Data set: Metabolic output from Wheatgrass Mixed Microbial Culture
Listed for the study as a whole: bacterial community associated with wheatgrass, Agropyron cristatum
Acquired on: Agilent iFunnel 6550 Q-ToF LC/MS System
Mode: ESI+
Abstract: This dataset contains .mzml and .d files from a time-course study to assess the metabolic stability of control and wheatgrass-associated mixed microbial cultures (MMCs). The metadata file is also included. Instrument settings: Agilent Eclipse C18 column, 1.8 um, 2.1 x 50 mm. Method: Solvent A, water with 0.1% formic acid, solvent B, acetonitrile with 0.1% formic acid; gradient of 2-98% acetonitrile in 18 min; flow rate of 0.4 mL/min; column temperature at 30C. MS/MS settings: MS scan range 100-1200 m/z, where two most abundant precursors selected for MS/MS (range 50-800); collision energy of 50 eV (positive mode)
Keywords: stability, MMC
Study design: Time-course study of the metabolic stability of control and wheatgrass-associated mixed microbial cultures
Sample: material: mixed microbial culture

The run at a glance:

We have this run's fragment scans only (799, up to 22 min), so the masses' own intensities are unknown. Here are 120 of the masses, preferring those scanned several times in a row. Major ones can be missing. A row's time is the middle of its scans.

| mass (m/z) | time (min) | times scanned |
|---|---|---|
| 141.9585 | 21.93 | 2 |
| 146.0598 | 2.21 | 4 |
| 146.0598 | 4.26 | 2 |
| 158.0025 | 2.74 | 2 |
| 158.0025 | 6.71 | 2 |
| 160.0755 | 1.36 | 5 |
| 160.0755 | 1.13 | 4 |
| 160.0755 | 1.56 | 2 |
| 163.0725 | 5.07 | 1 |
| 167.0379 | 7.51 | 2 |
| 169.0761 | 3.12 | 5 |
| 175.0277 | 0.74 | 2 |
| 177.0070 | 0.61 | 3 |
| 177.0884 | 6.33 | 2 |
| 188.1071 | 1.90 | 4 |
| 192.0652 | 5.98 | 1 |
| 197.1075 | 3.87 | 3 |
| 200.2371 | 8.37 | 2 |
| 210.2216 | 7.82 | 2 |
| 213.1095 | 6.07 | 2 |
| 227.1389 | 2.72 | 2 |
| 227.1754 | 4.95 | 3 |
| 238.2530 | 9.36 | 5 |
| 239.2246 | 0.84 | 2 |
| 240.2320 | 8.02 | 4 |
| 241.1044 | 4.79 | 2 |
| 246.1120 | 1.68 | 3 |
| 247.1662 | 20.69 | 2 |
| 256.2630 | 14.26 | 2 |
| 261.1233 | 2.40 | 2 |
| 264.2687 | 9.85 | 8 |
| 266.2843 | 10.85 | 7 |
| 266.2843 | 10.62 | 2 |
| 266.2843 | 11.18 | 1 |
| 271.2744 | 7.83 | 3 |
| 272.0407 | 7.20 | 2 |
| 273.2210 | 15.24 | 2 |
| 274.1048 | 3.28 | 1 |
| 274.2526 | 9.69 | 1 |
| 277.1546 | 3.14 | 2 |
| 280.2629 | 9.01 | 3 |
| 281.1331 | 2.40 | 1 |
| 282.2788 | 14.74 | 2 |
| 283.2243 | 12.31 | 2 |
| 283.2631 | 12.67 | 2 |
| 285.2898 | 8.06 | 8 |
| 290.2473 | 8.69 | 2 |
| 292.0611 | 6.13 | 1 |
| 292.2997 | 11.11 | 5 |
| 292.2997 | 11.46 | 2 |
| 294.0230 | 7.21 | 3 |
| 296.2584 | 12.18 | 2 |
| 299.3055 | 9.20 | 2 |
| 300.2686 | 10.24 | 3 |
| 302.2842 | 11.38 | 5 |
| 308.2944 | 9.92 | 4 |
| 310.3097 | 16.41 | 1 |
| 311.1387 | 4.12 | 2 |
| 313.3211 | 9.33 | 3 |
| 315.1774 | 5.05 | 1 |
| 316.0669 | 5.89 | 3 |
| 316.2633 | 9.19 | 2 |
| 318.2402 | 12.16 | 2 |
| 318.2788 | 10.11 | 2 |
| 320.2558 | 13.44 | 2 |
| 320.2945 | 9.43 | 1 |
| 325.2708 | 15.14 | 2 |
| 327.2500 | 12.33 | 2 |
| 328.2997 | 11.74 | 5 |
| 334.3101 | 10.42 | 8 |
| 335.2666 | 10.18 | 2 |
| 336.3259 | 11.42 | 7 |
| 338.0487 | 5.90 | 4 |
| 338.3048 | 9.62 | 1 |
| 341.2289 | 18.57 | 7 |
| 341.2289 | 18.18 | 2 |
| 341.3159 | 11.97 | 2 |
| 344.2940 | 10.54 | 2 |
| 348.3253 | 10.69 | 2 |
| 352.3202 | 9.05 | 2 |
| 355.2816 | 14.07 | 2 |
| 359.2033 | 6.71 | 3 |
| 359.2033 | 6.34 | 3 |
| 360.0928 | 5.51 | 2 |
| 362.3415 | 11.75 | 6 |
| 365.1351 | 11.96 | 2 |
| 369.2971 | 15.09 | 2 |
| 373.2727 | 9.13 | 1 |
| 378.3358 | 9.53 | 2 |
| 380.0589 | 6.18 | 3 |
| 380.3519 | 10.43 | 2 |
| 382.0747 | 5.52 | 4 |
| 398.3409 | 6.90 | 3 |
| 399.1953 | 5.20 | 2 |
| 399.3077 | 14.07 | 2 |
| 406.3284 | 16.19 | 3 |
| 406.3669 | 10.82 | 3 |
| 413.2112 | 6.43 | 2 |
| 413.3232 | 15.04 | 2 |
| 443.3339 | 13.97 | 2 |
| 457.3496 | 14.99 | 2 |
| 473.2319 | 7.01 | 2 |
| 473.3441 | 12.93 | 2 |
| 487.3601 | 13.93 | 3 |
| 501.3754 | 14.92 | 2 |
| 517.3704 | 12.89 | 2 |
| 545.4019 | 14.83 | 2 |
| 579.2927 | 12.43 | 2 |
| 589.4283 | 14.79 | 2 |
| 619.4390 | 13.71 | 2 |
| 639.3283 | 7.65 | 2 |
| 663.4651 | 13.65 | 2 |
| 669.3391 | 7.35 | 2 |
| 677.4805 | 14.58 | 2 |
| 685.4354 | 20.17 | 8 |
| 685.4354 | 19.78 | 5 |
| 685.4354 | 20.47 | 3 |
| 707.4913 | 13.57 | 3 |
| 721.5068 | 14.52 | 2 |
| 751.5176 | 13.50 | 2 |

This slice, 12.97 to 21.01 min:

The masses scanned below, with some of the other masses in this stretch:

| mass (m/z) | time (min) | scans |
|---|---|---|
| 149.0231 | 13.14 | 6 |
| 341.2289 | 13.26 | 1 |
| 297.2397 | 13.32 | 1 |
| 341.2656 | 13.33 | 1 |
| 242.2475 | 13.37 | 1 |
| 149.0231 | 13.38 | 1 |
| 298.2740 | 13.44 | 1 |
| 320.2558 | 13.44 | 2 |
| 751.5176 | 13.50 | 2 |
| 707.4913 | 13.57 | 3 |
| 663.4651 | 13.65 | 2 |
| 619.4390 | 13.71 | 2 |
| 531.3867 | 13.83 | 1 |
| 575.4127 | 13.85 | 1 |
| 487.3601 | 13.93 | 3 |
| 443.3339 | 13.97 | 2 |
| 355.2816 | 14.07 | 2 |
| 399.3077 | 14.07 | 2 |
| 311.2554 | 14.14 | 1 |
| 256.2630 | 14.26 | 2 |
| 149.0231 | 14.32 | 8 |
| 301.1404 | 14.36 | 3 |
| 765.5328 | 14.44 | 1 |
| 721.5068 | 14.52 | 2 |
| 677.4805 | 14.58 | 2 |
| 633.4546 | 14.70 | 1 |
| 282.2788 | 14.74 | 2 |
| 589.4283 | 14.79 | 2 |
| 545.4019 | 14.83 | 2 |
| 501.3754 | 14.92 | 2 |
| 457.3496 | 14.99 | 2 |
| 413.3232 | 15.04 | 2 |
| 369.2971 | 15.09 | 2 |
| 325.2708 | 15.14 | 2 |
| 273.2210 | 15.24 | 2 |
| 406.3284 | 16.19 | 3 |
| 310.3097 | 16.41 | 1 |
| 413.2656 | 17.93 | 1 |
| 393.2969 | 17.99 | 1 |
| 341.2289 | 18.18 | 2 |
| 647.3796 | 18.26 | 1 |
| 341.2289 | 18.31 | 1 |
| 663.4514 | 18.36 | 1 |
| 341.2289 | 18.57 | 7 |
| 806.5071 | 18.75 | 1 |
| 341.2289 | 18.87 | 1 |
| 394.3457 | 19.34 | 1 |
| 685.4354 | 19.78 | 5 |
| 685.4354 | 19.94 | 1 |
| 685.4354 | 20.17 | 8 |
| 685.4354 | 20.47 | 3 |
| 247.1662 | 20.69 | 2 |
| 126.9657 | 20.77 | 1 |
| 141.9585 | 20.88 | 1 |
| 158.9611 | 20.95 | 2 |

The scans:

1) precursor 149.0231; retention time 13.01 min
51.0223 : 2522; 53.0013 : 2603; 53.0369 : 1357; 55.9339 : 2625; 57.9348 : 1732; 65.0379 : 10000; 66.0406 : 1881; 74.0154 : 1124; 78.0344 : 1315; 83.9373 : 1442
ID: Composition C8H5O3+; not identified further. A better scan would help confirm this.
Peak formulas, by exact mass: 65.0379 C5H5+; 53.0013 C3HO+; 51.0223 C4H3+

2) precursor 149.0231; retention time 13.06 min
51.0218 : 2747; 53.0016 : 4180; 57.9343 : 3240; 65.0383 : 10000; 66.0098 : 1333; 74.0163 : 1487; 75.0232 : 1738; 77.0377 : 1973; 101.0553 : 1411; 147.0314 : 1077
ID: Composition C8H5O3+; not identified further. A better scan would help confirm this.
Peak formulas, by exact mass: 77.0377 C6H5+; 66.0098 C4H2O+•; 65.0383 C5H5+; 53.0016 C3HO+

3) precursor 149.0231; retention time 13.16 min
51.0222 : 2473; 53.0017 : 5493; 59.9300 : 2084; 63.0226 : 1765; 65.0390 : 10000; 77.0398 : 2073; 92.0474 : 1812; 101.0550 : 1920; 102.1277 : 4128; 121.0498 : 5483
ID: Best ion formula, uncertain: C8H5O3+.

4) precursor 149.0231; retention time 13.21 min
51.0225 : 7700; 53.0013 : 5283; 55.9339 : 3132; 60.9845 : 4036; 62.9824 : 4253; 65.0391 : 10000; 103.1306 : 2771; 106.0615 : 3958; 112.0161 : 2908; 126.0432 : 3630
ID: Composition C8H5O3+; not identified further. Some main peaks are unassigned, so the spectrum may be mixed.

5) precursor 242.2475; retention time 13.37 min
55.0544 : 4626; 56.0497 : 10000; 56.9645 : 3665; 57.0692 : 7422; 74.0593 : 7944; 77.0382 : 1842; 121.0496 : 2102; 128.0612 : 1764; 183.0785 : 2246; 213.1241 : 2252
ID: Ion C15H32NO+, likely [M+H]+ of C15H31NO; structure open.

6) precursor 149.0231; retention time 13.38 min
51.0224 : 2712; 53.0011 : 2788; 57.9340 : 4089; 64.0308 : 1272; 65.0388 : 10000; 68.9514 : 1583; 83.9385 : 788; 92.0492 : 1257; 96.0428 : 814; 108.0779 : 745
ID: Composition C8H5O3+; not identified further. A better scan would help confirm this.
Peak formulas, by exact mass: 65.0388 C5H5+; 64.0308 C5H4+•; 51.0224 C4H3+

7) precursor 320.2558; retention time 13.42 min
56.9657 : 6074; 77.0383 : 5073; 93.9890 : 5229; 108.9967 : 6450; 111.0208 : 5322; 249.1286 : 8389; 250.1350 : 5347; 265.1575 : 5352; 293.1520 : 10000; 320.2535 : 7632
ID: Small ions: 77.0383 C6H5+.

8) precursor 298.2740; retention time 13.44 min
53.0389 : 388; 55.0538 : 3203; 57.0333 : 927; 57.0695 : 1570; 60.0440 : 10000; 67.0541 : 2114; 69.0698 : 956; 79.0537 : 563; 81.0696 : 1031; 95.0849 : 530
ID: Composition C18H36NO2+; not identified further.
Peak formulas, by exact mass: 95.0849 C7H11+; 81.0696 C6H9+; 79.0537 C6H7+; 69.0698 C5H9+; 67.0541 C5H7+; 60.0440 C2H6NO+; 57.0695 C4H9+; 57.0333 C3H5O+; 55.0538 C4H7+

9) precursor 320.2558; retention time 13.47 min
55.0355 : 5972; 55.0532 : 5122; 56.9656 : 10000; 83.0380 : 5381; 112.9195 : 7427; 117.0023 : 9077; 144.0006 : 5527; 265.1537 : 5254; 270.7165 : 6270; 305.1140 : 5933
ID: Composition C18H35NNaO2+; not identified further. Another ion of the same compound would help confirm this. Some main peaks are unassigned, so the spectrum may be mixed.

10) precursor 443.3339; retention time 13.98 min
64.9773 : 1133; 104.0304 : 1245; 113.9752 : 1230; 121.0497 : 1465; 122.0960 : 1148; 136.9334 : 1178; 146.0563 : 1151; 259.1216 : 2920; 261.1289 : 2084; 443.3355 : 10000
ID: Small ions: 122.0960 C8H12N+.

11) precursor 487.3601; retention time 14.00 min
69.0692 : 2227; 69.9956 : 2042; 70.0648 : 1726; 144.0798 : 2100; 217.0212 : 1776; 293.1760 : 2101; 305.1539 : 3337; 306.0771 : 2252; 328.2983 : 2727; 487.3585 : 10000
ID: Small ions: 70.0648 C4H8N+, 69.0692 C5H9+. Commonly read as 70.0648 (proline immonium), though other structures fit.

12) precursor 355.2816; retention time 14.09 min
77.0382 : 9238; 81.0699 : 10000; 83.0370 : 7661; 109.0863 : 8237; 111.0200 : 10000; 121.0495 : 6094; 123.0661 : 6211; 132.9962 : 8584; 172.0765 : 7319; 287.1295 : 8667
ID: Small ions: 81.0699 C6H9+, 77.0382 C6H5+.

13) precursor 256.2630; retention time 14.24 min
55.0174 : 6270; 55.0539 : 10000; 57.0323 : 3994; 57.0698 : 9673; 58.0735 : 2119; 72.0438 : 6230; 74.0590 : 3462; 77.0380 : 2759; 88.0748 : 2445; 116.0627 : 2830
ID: Best ion formula, uncertain: C16H34NO+.
Peak formulas, by exact mass: 88.0748 C4H10NO+; 72.0438 C3H6NO+; 57.0698 C4H9+; 55.0539 C4H7+; 55.0174 C3H3O+

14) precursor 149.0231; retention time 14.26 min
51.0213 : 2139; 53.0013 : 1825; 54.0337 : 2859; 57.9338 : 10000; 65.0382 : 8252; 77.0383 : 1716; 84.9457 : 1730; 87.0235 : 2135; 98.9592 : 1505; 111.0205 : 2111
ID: Best ion formula, uncertain: C8H5O3+. Some main peaks are unassigned, so the spectrum may be mixed.

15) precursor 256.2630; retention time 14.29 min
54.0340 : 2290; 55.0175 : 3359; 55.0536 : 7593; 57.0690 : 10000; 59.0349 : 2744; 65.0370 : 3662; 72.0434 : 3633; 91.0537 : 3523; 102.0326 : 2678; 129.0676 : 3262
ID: Best ion formula, uncertain: C16H34NO+.

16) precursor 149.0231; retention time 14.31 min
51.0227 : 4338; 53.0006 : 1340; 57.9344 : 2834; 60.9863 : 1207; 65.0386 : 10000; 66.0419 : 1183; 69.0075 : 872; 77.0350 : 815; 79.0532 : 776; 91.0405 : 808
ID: Composition C8H5O3+; not identified further. A better scan would help confirm this.
Peak formulas, by exact mass: 65.0386 C5H5+; 51.0227 C4H3+

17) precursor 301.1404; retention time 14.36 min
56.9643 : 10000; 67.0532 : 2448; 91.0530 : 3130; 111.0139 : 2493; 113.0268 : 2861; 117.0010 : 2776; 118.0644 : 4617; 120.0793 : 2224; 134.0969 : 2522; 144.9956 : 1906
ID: Small ions: 134.0969 C9H12N+, 118.0644 C8H8N+.

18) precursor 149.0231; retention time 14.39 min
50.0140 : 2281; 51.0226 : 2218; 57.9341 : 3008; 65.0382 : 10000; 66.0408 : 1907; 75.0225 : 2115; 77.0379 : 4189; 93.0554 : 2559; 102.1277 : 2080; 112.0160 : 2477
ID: Composition C8H5O3+; not identified further.

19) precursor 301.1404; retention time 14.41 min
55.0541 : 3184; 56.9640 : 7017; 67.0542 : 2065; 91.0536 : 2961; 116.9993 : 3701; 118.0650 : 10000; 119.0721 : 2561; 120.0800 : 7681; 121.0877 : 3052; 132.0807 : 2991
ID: Small ions: 132.0807 C9H10N+, 120.0800 C8H10N+, 118.0650 C8H8N+, 91.0536 C7H7+, 67.0542 C5H7+, 55.0541 C4H7+. Commonly read as 120.0800 (phenylalanine immonium), 91.0536 (benzyl or tropylium), though other structures fit.

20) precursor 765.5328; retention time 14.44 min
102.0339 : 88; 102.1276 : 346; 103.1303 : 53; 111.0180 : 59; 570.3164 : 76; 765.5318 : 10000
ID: Small ions: 102.1276 C6H16N+, 102.0339 C7H4N+.

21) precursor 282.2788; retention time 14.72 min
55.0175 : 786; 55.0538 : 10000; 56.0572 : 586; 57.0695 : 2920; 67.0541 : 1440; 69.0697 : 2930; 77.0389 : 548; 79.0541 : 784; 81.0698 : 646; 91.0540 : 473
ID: Composition C18H36NO+; not identified further. Class: Fatty Acyls.
Peak formulas, by exact mass: 91.0540 C7H7+; 81.0698 C6H9+; 79.0541 C6H7+; 77.0389 C6H5+; 69.0697 C5H9+; 67.0541 C5H7+; 57.0695 C4H9+; 55.0538 C4H7+; 55.0175 C3H3O+

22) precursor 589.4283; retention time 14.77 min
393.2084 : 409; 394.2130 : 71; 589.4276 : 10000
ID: Ion C30H62NaO9+, likely [M+Na]+ of C30H62O9; structure open.
Ranked candidates for C30H62O9 [M+Na]+: CCCCCCCCCCCCCCOCCOCCOCCOCCOCCOCCOCCOCCO: 0.41; not listed: 0.59
Peak formulas, by exact mass: 589.4276 C30H62NaO9+ precursor; 393.2084 C16H34NaO9+

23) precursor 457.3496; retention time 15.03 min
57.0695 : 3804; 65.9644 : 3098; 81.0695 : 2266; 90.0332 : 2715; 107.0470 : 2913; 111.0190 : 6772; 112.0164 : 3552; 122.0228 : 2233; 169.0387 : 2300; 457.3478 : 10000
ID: Small ions: 111.0190 C4H3N2O2+, 90.0332 C6H4N+, 81.0695 C6H9+, 57.0695 C4H9+.

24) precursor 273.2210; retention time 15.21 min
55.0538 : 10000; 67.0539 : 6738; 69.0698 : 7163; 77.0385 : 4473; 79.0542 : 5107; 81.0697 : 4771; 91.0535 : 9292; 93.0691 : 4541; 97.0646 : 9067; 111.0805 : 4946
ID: Ion C19H29O+, likely [M+H]+ of C19H28O; structure open.
Peak formulas, by exact mass: 111.0805 C7H11O+; 97.0646 C6H9O+; 93.0691 C7H9+; 91.0535 C7H7+; 81.0697 C6H9+; 79.0542 C6H7+; 77.0385 C6H5+; 69.0698 C5H9+; 67.0539 C5H7+; 55.0538 C4H7+

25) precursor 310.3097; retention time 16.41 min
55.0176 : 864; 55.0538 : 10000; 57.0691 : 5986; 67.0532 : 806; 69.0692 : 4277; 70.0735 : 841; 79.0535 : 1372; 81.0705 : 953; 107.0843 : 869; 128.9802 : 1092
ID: Composition C20H40NO+; not identified further.
Peak formulas, by exact mass: 81.0705 C6H9+; 79.0535 C6H7+; 69.0692 C5H9+; 67.0532 C5H7+; 57.0691 C4H9+; 55.0538 C4H7+; 55.0176 C3H3O+

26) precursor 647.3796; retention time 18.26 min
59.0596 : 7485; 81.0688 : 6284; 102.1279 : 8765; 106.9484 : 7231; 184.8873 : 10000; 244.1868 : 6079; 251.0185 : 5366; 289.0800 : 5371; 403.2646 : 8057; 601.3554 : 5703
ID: Small ions: 102.1279 C6H16N+, 59.0596 C2H7N2+.

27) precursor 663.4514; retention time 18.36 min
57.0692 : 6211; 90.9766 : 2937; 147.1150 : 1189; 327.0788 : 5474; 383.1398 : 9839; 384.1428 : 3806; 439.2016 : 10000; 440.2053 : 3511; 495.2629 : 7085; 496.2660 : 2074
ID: [M+H]+ of C42H63O4P; probably Tris(2,4-di-tert-butylphenyl)phosphate, CC(C)(C)c1ccc(OP(=O)(Oc2ccc(C(C)(C)C)cc2C(C)(C)C)Oc2ccc(C(C)(C)C)cc2C(C)(C)C)c(C(C)(C)C)c1 or a near isomer.
Ranked candidates for C42H63O4P [M+H]+: Tris(2,4-di-tert-butylphenyl)phosphate, CC(C)(C)c1ccc(OP(=O)(Oc2ccc(C(C)(C)C)cc2C(C)(C)C)Oc2ccc(C(C)(C)C)cc2C(C)(C)C)c(C(C)(C)C)c1: 0.39; tris(3,5-ditert-butylphenyl) phosphate, CC(C)(C)c1cc(OP(=O)(Oc2cc(C(C)(C)C)cc(C(C)(C)C)c2)Oc2cc(C(C)(C)C)cc(C(C)(C)C)c2)cc(C(C)(C)C)c1: 0.03; not listed: 0.58
Peak formulas, by exact mass: 439.2016 C26H32O4P+; 383.1398 C22H24O4P+; 57.0692 C4H9+

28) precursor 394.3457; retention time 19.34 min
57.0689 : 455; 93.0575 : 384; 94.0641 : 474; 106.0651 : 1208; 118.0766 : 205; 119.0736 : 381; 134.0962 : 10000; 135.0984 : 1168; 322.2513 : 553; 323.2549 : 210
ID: Tentatively DODPA, CC(C)(C)CC(C)(C)c1ccc(Nc2ccc(C(C)(C)CC(C)(C)C)cc2)cc1 (C28H43N, [M+H]+). A better scan would help confirm this.
Ranked candidates for C28H43N [M+H]+: DODPA, CC(C)(C)CC(C)(C)c1ccc(Nc2ccc(C(C)(C)CC(C)(C)C)cc2)cc1: 0.65; CCCCCC(C)(C)c1ccc(Nc2ccc(C(C)(C)CCCCC)cc2)cc1: 0.11; CCC(C)(C)C(C)(C)c1ccc(Nc2ccc(C(C)(C)C(C)(C)CC)cc2)cc1: 0.04; not listed: 0.20
Peak formulas, by exact mass: 322.2513 C23H32N+; 134.0962 C9H12N+; 106.0651 C7H8N+; 57.0689 C4H9+

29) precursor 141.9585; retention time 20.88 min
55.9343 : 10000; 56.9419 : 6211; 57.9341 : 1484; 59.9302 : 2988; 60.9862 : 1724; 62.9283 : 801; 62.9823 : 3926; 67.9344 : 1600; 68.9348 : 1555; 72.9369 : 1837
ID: Reads as inorganic or metal-containing ion.

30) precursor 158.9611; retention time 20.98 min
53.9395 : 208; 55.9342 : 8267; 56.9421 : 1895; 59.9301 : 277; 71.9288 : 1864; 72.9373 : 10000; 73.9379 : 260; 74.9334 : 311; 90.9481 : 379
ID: Reads as inorganic or metal-containing ion.

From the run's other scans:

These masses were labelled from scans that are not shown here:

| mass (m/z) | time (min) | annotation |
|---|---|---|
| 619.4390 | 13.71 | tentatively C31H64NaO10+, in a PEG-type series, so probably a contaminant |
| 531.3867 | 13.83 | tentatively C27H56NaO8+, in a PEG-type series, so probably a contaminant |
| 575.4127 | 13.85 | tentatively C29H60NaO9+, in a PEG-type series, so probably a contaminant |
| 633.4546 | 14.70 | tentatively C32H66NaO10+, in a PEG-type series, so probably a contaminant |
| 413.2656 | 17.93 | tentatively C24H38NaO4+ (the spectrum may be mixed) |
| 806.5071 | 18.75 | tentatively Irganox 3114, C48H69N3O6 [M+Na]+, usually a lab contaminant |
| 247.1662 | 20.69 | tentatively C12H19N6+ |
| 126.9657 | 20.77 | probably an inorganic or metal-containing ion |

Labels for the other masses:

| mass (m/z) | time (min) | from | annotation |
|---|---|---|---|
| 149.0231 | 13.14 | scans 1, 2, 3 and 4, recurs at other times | probably C8H5O3+ (perhaps background, or a peak's tail) |
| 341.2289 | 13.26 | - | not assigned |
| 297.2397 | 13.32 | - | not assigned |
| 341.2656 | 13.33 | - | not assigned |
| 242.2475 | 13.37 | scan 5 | probably C15H31NO [M+H]+ |
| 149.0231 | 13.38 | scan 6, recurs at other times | probably C8H5O3+ (perhaps background, or a peak's tail) |
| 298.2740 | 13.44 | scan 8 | C18H36NO2+ |
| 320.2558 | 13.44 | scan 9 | probably C18H35NNaO2+ (the spectrum may be mixed) |
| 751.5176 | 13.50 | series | likely a PEG-type polymer or detergent, one of a series 44.026 Da apart in neutral mass |
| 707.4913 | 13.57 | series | likely a PEG-type polymer or detergent, one of a series 44.026 Da apart in neutral mass |
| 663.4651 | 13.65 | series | likely a PEG-type polymer or detergent, one of a series 44.026 Da apart in neutral mass |
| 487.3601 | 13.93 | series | likely a PEG-type polymer or detergent, one of a series 44.026 Da apart in neutral mass |
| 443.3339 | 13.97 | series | likely a PEG-type polymer or detergent, one of a series 44.026 Da apart in neutral mass |
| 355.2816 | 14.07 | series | likely a PEG-type polymer or detergent, one of a series 44.026 Da apart in neutral mass |
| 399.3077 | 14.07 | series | likely a PEG-type polymer or detergent, one of a series 44.026 Da apart in neutral mass |
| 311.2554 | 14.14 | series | likely a PEG-type polymer or detergent, one of a series 44.026 Da apart in neutral mass |
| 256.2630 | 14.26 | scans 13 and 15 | tentatively C16H34NO+ |
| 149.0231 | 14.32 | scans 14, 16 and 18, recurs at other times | tentatively C8H5O3+ (the spectrum may be mixed) (perhaps background, or a peak's tail) |
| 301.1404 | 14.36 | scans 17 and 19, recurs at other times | not assigned (perhaps background, or a peak's tail) |
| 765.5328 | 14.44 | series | likely a PEG-type polymer or detergent, one of a series 44.026 Da apart in neutral mass |
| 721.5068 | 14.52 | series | likely a PEG-type polymer or detergent, one of a series 44.026 Da apart in neutral mass |
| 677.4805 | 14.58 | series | likely a PEG-type polymer or detergent, one of a series 44.026 Da apart in neutral mass |
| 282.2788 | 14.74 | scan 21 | C18H36NO+ |
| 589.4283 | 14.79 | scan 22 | probably C30H62O9 [M+Na]+, in a PEG-type series, so probably a contaminant |
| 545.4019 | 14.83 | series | likely a PEG-type polymer or detergent, one of a series 44.026 Da apart in neutral mass |
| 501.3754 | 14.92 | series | likely a PEG-type polymer or detergent, one of a series 44.026 Da apart in neutral mass |
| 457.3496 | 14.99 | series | likely a PEG-type polymer or detergent, one of a series 44.026 Da apart in neutral mass |
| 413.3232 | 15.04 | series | likely a PEG-type polymer or detergent, one of a series 44.026 Da apart in neutral mass |
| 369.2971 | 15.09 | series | likely a PEG-type polymer or detergent, one of a series 44.026 Da apart in neutral mass |
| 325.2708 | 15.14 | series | likely a PEG-type polymer or detergent, one of a series 44.026 Da apart in neutral mass |
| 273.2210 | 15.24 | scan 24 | probably C19H28O [M+H]+ |
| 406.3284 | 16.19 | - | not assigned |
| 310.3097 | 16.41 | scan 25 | C20H40NO+ |
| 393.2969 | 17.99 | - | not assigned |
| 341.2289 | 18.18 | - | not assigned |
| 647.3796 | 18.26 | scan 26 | not assigned |
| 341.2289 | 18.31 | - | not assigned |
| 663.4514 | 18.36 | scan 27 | likely Tris(2,4-di-tert-butylphenyl)phosphate or an isomer, C42H63O4P [M+H]+, usually a lab contaminant |
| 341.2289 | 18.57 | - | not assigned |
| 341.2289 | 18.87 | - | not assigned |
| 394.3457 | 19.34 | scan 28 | tentatively DODPA, C28H43N [M+H]+, usually a lab contaminant |
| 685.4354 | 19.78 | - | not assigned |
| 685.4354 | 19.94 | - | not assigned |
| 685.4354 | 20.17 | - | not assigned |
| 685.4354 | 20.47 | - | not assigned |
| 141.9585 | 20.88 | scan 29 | probably an inorganic or metal-containing ion |
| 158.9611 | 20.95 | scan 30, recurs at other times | probably an inorganic or metal-containing ion (perhaps background, or a peak's tail) |